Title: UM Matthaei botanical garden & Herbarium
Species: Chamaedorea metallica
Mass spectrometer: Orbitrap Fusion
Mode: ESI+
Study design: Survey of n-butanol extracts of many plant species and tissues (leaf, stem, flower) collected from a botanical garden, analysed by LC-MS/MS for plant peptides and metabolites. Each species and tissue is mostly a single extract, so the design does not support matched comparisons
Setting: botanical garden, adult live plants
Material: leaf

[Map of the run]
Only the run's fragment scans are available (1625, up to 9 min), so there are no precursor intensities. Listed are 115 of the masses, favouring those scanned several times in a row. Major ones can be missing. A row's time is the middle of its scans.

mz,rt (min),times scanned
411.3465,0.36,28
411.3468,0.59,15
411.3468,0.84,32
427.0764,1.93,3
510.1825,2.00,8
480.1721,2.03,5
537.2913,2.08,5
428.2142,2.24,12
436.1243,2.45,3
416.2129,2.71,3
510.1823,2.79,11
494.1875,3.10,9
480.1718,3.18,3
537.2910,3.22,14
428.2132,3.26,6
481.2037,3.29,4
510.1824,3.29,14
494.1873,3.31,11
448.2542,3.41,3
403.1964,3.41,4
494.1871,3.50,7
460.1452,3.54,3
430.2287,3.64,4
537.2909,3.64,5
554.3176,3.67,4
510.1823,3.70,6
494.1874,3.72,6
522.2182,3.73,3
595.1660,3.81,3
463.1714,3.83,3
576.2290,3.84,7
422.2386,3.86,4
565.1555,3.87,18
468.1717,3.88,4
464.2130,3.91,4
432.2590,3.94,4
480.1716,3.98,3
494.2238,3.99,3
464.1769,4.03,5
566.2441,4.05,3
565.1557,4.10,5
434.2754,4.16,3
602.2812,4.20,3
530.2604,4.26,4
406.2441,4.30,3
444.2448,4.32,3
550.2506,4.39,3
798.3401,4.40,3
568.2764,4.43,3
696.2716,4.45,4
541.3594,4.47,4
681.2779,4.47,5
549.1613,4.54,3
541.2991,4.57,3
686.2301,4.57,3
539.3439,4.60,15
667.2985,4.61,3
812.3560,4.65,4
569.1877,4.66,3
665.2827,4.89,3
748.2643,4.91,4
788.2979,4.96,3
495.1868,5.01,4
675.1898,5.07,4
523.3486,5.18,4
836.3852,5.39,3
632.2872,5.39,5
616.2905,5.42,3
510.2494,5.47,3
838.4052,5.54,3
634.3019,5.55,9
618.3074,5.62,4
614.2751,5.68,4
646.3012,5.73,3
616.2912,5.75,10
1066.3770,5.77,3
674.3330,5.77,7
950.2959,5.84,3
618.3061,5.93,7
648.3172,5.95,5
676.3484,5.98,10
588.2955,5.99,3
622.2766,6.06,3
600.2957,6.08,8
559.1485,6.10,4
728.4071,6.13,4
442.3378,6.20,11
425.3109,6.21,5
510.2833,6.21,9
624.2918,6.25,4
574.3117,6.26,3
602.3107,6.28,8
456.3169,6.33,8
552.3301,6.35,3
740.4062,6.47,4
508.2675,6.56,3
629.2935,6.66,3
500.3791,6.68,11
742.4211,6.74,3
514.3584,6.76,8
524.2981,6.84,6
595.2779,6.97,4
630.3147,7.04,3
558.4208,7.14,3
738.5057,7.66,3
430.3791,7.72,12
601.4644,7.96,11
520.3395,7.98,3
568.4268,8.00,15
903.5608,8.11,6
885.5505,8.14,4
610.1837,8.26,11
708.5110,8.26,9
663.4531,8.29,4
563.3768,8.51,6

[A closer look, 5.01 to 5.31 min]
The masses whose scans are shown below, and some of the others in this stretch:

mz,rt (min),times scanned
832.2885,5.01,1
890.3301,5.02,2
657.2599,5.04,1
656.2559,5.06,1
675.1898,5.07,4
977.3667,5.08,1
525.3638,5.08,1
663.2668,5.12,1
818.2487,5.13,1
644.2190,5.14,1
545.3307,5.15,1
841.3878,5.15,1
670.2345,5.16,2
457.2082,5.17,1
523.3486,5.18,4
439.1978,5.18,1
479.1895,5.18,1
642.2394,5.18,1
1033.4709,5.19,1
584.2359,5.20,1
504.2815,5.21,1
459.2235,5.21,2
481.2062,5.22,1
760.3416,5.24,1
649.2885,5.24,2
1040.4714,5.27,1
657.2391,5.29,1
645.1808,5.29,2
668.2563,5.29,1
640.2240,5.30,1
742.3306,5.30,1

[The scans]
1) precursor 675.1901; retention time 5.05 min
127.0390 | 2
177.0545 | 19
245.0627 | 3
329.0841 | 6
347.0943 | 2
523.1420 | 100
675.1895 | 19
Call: Likely formula C30H36O16 ([M+Na]+, ion C30H36NaO16+). Estimated probability 0.99.
Peaks:
  675.1895: C30H36NaO16+ (precursor)
  523.1420: C22H28NaO13+ (loss of C8H8O3)
  329.0841: C12H18NaO9+
  177.0545: C10H9O3+

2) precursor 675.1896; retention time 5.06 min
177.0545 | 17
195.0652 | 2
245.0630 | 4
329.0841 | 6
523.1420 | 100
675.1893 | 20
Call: Likely formula C30H36O16 ([M+Na]+, ion C30H36NaO16+). Estimated probability 0.99.
Peaks:
  675.1893: C30H36NaO16+ (precursor)
  523.1420: C22H28NaO13+ (loss of C8H8O3)
  329.0841: C12H18NaO9+
  177.0545: C10H9O3+

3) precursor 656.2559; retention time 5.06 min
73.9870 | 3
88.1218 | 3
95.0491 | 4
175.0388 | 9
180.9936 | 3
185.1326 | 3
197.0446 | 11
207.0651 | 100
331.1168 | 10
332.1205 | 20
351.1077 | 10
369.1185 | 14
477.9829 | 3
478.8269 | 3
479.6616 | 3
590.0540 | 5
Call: Ion formula probably C30H42NO15+. Estimated probability 0.64.
Peaks:
  369.1185: C17H21O9+
  351.1077: C17H19O8+
  332.1205: C10H22NO11+
  331.1168: C18H19O6+
  207.0651: C11H11O4+
  197.0446: C9H9O5+
  175.0388: C10H7O3+
  95.0491: C6H7O+

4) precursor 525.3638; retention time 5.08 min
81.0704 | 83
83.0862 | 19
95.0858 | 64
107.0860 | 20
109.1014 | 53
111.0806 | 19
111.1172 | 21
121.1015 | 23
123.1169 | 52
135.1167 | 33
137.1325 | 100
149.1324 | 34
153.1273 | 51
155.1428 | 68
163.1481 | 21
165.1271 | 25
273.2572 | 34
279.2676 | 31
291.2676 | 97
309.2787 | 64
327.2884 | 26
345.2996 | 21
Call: Mass differences fit C6H12O6 to 345.2996. Fragments with one fitting formula: 163.1481 C12H19+, 149.1324 C11H17+, 137.1325 C10H17+, 135.1167 C10H15+, 123.1169 C9H15+, 121.1015 C9H13+, 111.1172 C8H15+, 109.1014 C8H13+, 107.0860 C8H11+, 95.0858 C7H11+, 83.0862 C6H11+, 81.0704 C6H9+.

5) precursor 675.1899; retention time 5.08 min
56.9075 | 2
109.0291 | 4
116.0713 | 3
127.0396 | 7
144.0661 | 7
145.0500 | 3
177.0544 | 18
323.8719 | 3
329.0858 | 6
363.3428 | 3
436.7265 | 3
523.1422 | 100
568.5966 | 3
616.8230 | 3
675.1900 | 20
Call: Likely formula C30H36O16 ([M+Na]+, ion C30H36NaO16+). Estimated probability 0.97.
Peaks:
  675.1900: C30H36NaO16+ (precursor)
  523.1422: C22H28NaO13+ (loss of C8H8O3)
  177.0544: C10H9O3+
  109.0291: C6H5O2+

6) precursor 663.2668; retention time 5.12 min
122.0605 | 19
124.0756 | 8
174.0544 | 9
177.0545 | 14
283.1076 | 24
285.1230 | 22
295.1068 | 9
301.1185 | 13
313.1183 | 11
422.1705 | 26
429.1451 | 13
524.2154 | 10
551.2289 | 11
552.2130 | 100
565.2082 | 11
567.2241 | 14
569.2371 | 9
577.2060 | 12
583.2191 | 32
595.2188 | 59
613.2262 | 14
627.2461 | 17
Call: Ion formula probably C31H44NaO14+. A better scan would help confirm this.

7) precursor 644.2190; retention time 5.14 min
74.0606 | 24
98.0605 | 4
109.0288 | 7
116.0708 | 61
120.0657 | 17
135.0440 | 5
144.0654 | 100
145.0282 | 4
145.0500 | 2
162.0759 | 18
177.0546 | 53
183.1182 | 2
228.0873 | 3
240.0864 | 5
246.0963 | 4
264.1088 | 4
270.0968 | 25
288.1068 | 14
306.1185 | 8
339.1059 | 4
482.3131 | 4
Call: Ion formula probably C28H38NO16+. Estimated probability 0.71.
Peaks:
  306.1185: C12H20NO8+
  288.1068: C12H18NO7+
  270.0968: C12H16NO6+
  240.0864: C11H14NO5+
  177.0546: C10H9O3+
  162.0759: C6H12NO4+
  145.0282: C9H5O2+
  144.0654: C6H10NO3+
  135.0440: C8H7O2+
  120.0657: C4H10NO3+
  116.0708: C5H10NO2+
  109.0288: C6H5O2+
  98.0605: C5H8NO+
  74.0606: C3H8NO+

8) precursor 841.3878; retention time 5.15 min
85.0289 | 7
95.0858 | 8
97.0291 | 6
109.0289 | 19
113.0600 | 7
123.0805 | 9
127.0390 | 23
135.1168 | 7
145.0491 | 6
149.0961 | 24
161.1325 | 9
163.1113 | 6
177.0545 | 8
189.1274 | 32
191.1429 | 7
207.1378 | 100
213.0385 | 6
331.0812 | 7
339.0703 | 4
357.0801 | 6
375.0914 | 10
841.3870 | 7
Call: Fragments with one fitting formula: 161.1325 C12H17+, 135.1168 C10H15+, 113.0600 C6H9O2+, 109.0289 C6H5O2+, 97.0291 C5H5O2+, 95.0858 C7H11+, 85.0289 C4H5O2+.

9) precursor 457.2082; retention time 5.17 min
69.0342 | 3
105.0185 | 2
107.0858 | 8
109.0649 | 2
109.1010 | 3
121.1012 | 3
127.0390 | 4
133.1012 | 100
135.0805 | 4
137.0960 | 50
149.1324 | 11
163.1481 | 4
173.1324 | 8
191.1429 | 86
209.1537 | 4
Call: The ion is C22H33O10+. Estimated probability 1.00. Likely class: Fatty Acyls.
Peaks:
  209.1537: C13H21O2+
  191.1429: C13H19O+
  173.1324: C13H17+
  163.1481: C12H19+
  149.1324: C11H17+
  137.0960: C9H13O+
  133.1012: C10H13+
  107.0858: C8H11+

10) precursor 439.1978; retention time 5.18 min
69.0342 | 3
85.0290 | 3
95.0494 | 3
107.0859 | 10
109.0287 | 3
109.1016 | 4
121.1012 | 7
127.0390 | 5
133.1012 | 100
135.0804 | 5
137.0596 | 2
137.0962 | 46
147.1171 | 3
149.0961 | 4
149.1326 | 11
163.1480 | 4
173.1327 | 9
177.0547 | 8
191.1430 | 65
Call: The ion is C22H31O9+. Estimated probability 0.94.
Peaks:
  191.1430: C13H19O+
  177.0547: C10H9O3+
  173.1327: C13H17+
  149.1326: C11H17+
  149.0961: C10H13O+
  137.0962: C9H13O+
  135.0804: C9H11O+
  133.1012: C10H13+
  121.1012: C9H13+
  109.1016: C8H13+
  107.0859: C8H11+

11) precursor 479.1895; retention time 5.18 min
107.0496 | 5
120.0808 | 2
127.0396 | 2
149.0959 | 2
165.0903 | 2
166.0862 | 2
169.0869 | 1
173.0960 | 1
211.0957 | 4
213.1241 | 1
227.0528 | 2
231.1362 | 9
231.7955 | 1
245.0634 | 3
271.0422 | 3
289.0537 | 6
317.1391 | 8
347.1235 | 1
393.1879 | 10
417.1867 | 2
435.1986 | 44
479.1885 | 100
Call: Likely formula C22H32O10 ([M+Na]+, ion C22H32NaO10+). Estimated probability 0.93.
Peaks:
  479.1885: C22H32NaO10+ (precursor)
  435.1986: C21H32NaO8+ (loss of CO2)
  393.1879: C19H30NaO7+ (loss of C3H2O3)
  317.1391: C18H21O5+
  289.0537: C9H14NaO9+ (loss of C13H18O)
  271.0422: C9H12NaO8+
  245.0634: C8H14NaO7+
  231.1362: C13H20NaO2+
  211.0957: C11H15O4+
  149.0959: C10H13O+
  107.0496: C7H7O+
Structure candidates for C22H32O10 [M+Na]+, most likely first:
  CC1=CC(=O)CC(C)(C)C1C=CC(C)OC1OC(COC(=O)CC(=O)O)C(O)C(O)C1O (in silico) (0.16)
  something else (0.84)

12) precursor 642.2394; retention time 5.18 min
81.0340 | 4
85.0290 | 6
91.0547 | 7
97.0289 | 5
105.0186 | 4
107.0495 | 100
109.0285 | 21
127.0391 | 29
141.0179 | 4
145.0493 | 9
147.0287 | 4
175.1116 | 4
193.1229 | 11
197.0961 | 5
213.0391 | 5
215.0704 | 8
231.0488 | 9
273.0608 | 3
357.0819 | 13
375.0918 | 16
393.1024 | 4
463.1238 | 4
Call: Likely formula C29H36O15 ([M+NH4]+, ion C29H40NO15+). Estimated probability 0.84.
Peaks:
  463.1238: C22H23O11+ (loss of C7H17NO4)
  375.0918: C15H19O11+
  357.0819: C15H17O10+
  215.0704: C13H11O3+
  213.0391: C9H9O6+
  197.0961: C14H13O+
  193.1229: C12H17O2+
  175.1116: C12H15O+
  145.0493: C6H9O4+
  141.0179: C6H5O4+
  109.0285: C6H5O2+
  107.0495: C7H7O+
  97.0289: C5H5O2+
  91.0547: C7H7+
  85.0290: C4H5O2+
Structure candidates for C29H36O15 [M+NH4]+, most likely first:
  O=C(CC(=O)OCC1OC(Oc2ccccc2CO)C(O)C(O)C1O)OCC1OC(OCc2ccccc2)C(O)C(O)C1O (in silico) (0.11)
  something else (0.89)

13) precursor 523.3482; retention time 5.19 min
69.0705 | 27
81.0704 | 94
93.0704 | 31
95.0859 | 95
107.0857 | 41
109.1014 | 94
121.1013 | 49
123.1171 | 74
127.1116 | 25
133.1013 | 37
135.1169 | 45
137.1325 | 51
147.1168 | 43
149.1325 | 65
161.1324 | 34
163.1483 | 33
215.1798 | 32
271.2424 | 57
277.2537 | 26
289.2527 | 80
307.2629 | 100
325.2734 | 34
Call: Formula candidates: C27H47N4O6+ 0.10. Fragments with one fitting formula: 163.1483 C12H19+, 161.1324 C12H17+, 149.1325 C11H17+, 147.1168 C11H15+, 137.1325 C10H17+, 135.1169 C10H15+, 133.1013 C10H13+, 123.1171 C9H15+, 121.1013 C9H13+, 109.1014 C8H13+, 107.0857 C8H11+, 95.0859 C7H11+, 93.0704 C7H9+, 81.0704 C6H9+, 69.0705 C5H9+.

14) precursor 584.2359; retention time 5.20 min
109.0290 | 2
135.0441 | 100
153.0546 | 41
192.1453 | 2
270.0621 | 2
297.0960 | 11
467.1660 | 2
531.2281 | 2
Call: Ion formula probably C27H38NO13+. A better scan would help confirm this. Estimated probability 0.54.
Peaks:
  297.0960: C14H17O7+
  153.0546: C8H9O3+
  135.0441: C8H7O2+

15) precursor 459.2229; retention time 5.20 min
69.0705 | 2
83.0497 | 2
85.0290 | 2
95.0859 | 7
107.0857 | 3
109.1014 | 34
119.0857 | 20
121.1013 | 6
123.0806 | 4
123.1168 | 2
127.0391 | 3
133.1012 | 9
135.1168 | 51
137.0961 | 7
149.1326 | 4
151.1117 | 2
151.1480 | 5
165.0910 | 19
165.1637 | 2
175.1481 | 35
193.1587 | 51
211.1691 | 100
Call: [M+H]+ of C22H34O10; a weak lead is CC1=CC(=O)CC(C)(C)C1CCC(C)OC1OC(COC(=O)CC(=O)O)C(O)C(O)C1O or something close to it. Estimated probability 0.70. Likely class: Fatty Acyls.
Peaks:
  211.1691: C13H23O2+
  193.1587: C13H21O+
  175.1481: C13H19+
  165.0910: C10H13O2+
  151.1480: C11H19+
  149.1326: C11H17+
  137.0961: C9H13O+
  135.1168: C10H15+
  133.1012: C10H13+
  123.0806: C8H11O+
  121.1013: C9H13+
  119.0857: C9H11+
  109.1014: C8H13+
  95.0859: C7H11+

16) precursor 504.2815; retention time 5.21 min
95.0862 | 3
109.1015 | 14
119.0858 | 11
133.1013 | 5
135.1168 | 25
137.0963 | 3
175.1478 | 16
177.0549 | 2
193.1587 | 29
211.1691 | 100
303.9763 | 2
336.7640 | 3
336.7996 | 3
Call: Likely formula C24H38O10 ([M+NH4]+, ion C24H42NO10+). Estimated probability 0.98.
Peaks:
  211.1691: C13H23O2+
  193.1587: C13H21O+
  175.1478: C13H19+
  135.1168: C10H15+
  133.1013: C10H13+
  119.0858: C9H11+
  109.1015: C8H13+

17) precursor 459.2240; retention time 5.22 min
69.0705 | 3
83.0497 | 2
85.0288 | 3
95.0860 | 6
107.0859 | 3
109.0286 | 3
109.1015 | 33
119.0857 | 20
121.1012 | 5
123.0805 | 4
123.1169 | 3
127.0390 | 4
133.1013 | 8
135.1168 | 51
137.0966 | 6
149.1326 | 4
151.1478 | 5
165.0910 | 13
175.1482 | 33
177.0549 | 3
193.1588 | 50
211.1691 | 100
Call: [M+H]+ of C22H34O10; a weak lead is CC1=CC(=O)CC(C)(C)C1CCC(C)OC1OC(COC(=O)CC(=O)O)C(O)C(O)C1O or something close to it. Estimated probability 0.70. Likely class: Fatty Acyls.
Peaks:
  211.1691: C13H23O2+
  193.1588: C13H21O+
  175.1482: C13H19+
  165.0910: C10H13O2+
  151.1478: C11H19+
  137.0966: C9H13O+
  135.1168: C10H15+
  133.1013: C10H13+
  121.1012: C9H13+
  119.0857: C9H11+
  109.1015: C8H13+
  95.0860: C7H11+

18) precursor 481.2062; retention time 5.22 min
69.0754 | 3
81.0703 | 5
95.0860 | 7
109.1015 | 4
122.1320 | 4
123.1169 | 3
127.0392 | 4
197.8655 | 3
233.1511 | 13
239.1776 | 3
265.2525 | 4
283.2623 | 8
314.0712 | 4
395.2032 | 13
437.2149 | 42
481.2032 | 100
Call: Comes out with scan 15, and together they fit one molecule, C22H34O10, as [M+H]+ there and [M+Na]+ here. So this ion is probably C22H34NaO10+.
Peaks:
  481.2032: C22H34NaO10+ (precursor)
  437.2149: C21H34NaO8+ (loss of CO2)
  395.2032: C19H32NaO7+ (loss of C3H2O3)
  265.2525: C18H33O+
  233.1511: C13H22NaO2+
  123.1169: C9H15+
  109.1015: C8H13+
  95.0860: C7H11+
  81.0703: C6H9+

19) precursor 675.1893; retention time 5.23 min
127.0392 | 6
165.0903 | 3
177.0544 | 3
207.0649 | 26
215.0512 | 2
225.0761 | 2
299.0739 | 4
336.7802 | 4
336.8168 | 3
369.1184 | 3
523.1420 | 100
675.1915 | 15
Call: Likely formula C30H36O16 ([M+Na]+, ion C30H36NaO16+). Estimated probability 0.95.
Peaks:
  675.1915: C30H36NaO16+ (precursor)
  523.1420: C22H28NaO13+ (loss of C8H8O3)
  299.0739: C11H16NaO8+
  207.0649: C11H11O4+

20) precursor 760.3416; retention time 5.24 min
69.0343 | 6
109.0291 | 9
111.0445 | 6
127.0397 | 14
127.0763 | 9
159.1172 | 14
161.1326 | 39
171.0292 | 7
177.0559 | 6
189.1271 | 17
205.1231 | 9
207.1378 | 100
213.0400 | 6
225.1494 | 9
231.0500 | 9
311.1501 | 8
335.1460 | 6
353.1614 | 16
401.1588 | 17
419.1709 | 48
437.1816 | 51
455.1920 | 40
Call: Fragments with one fitting formula: 161.1326 C12H17+, 159.1172 C12H15+, 127.0763 C7H11O2+, 111.0445 C6H7O2+, 109.0291 C6H5O2+, 69.0343 C4H5O+.

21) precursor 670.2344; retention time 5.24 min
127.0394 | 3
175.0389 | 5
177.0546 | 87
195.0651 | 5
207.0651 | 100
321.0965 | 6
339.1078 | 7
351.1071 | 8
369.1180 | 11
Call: Likely formula C30H36O16 ([M+NH4]+, ion C30H40NO16+). Estimated probability 0.76.
Peaks:
  369.1180: C17H21O9+
  351.1071: C17H19O8+
  339.1078: C16H19O8+
  321.0965: C16H17O7+
  207.0651: C11H11O4+
  195.0651: C10H11O4+
  177.0546: C10H9O3+
  175.0389: C10H7O3+

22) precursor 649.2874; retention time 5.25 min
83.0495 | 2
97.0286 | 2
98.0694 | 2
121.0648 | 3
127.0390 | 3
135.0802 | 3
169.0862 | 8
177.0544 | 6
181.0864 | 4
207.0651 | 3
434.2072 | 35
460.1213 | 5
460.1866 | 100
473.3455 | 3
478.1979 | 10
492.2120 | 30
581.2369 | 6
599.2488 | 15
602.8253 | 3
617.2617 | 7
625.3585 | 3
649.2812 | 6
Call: Ion formula probably C34H41N4O9+. A better scan would help confirm this. Estimated probability 0.73.
Peaks:
  649.2812: C34H41N4O9+ (precursor)
  617.2617: C33H37N4O8+ (loss of CH4O)
  599.2488: C33H35N4O7+
  492.2120: C27H30N3O6+ (loss of C7H11NO3)
  478.1979: C26H28N3O6+ (loss of C8H13NO3)
  460.1866: C26H26N3O5+ (loss of C8H15NO4)
  434.2072: C25H28N3O4+
  177.0544: C10H9O3+
  169.0862: C9H13O3+

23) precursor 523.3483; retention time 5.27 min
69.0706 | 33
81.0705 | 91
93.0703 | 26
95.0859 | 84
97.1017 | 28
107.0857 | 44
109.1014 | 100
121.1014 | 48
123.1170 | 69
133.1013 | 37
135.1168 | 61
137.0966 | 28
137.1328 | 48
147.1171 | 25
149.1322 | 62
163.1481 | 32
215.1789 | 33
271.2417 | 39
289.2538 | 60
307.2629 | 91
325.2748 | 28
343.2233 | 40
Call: Formula candidates: C27H47N4O6+ 0.12. Fragments with one fitting formula: 163.1481 C12H19+, 149.1322 C11H17+, 147.1171 C11H15+, 137.1328 C10H17+, 137.0966 C9H13O+, 135.1168 C10H15+, 133.1013 C10H13+, 123.1170 C9H15+, 121.1014 C9H13+, 109.1014 C8H13+, 107.0857 C8H11+, 97.1017 C7H13+, 95.0859 C7H11+, 93.0703 C7H9+, 81.0705 C6H9+, 69.0706 C5H9+.

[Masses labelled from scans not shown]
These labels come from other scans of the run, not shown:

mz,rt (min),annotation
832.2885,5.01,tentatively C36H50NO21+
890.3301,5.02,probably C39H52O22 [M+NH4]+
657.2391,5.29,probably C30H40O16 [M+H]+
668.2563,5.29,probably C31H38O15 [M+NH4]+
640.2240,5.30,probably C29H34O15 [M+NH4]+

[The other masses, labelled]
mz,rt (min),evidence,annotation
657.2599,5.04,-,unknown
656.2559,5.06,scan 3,tentatively C30H42NO15+
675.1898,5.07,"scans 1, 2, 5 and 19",probably C30H36O16 [M+Na]+
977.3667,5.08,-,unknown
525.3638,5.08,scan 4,unknown
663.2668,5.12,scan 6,tentatively C31H44NaO14+
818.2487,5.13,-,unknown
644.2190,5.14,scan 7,tentatively C28H38NO16+
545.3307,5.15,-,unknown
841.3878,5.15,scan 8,unknown
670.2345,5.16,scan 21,probably C30H36O16 [M+NH4]+
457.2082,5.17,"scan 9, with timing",probably [M+H]+ of the molecule that gives 479.1895 (C22H32O10)
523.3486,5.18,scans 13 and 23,unknown
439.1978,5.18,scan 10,C22H31O9+
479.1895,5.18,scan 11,probably C22H32O10 [M+Na]+
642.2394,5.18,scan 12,probably C29H36O15 [M+NH4]+
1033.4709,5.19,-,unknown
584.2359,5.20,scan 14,tentatively C27H38NO13+
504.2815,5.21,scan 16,probably C24H38O10 [M+NH4]+
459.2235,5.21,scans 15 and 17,"tentatively CC1=CC(=O)CC(C)(C)C1CCC(C)OC1OC(COC(=O)CC(=O)O)C(O)C(O)C1O or an isomer, C22H34O10 [M+H]+"
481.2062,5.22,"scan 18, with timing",probably [M+Na]+ of the molecule that gives 459.2235 (C22H34O10)
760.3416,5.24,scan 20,unknown
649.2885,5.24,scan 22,tentatively C34H41N4O9+
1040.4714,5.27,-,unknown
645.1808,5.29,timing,probably [M+Na]+ of the molecule that gives 640.2240 (C29H34O15)
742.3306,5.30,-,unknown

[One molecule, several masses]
- At 5.18 min, 2 masses probably come from one molecule, C22H32O10: 479.1895 [M+Na]+ and 457.2082 [M+H]+.
- At 5.21 min, 2 masses probably come from one molecule, tentatively CC1=CC(=O)CC(C)(C)C1CCC(C)OC1OC(COC(=O)CC(=O)O)C(O)C(O)C1O or an isomer (C22H34O10): 459.2235 [M+H]+ and 481.2062 [M+Na]+.
- At 5.30 min, 2 masses probably come from one molecule, C29H34O15: 640.2240 [M+NH4]+ and 645.1808 [M+Na]+.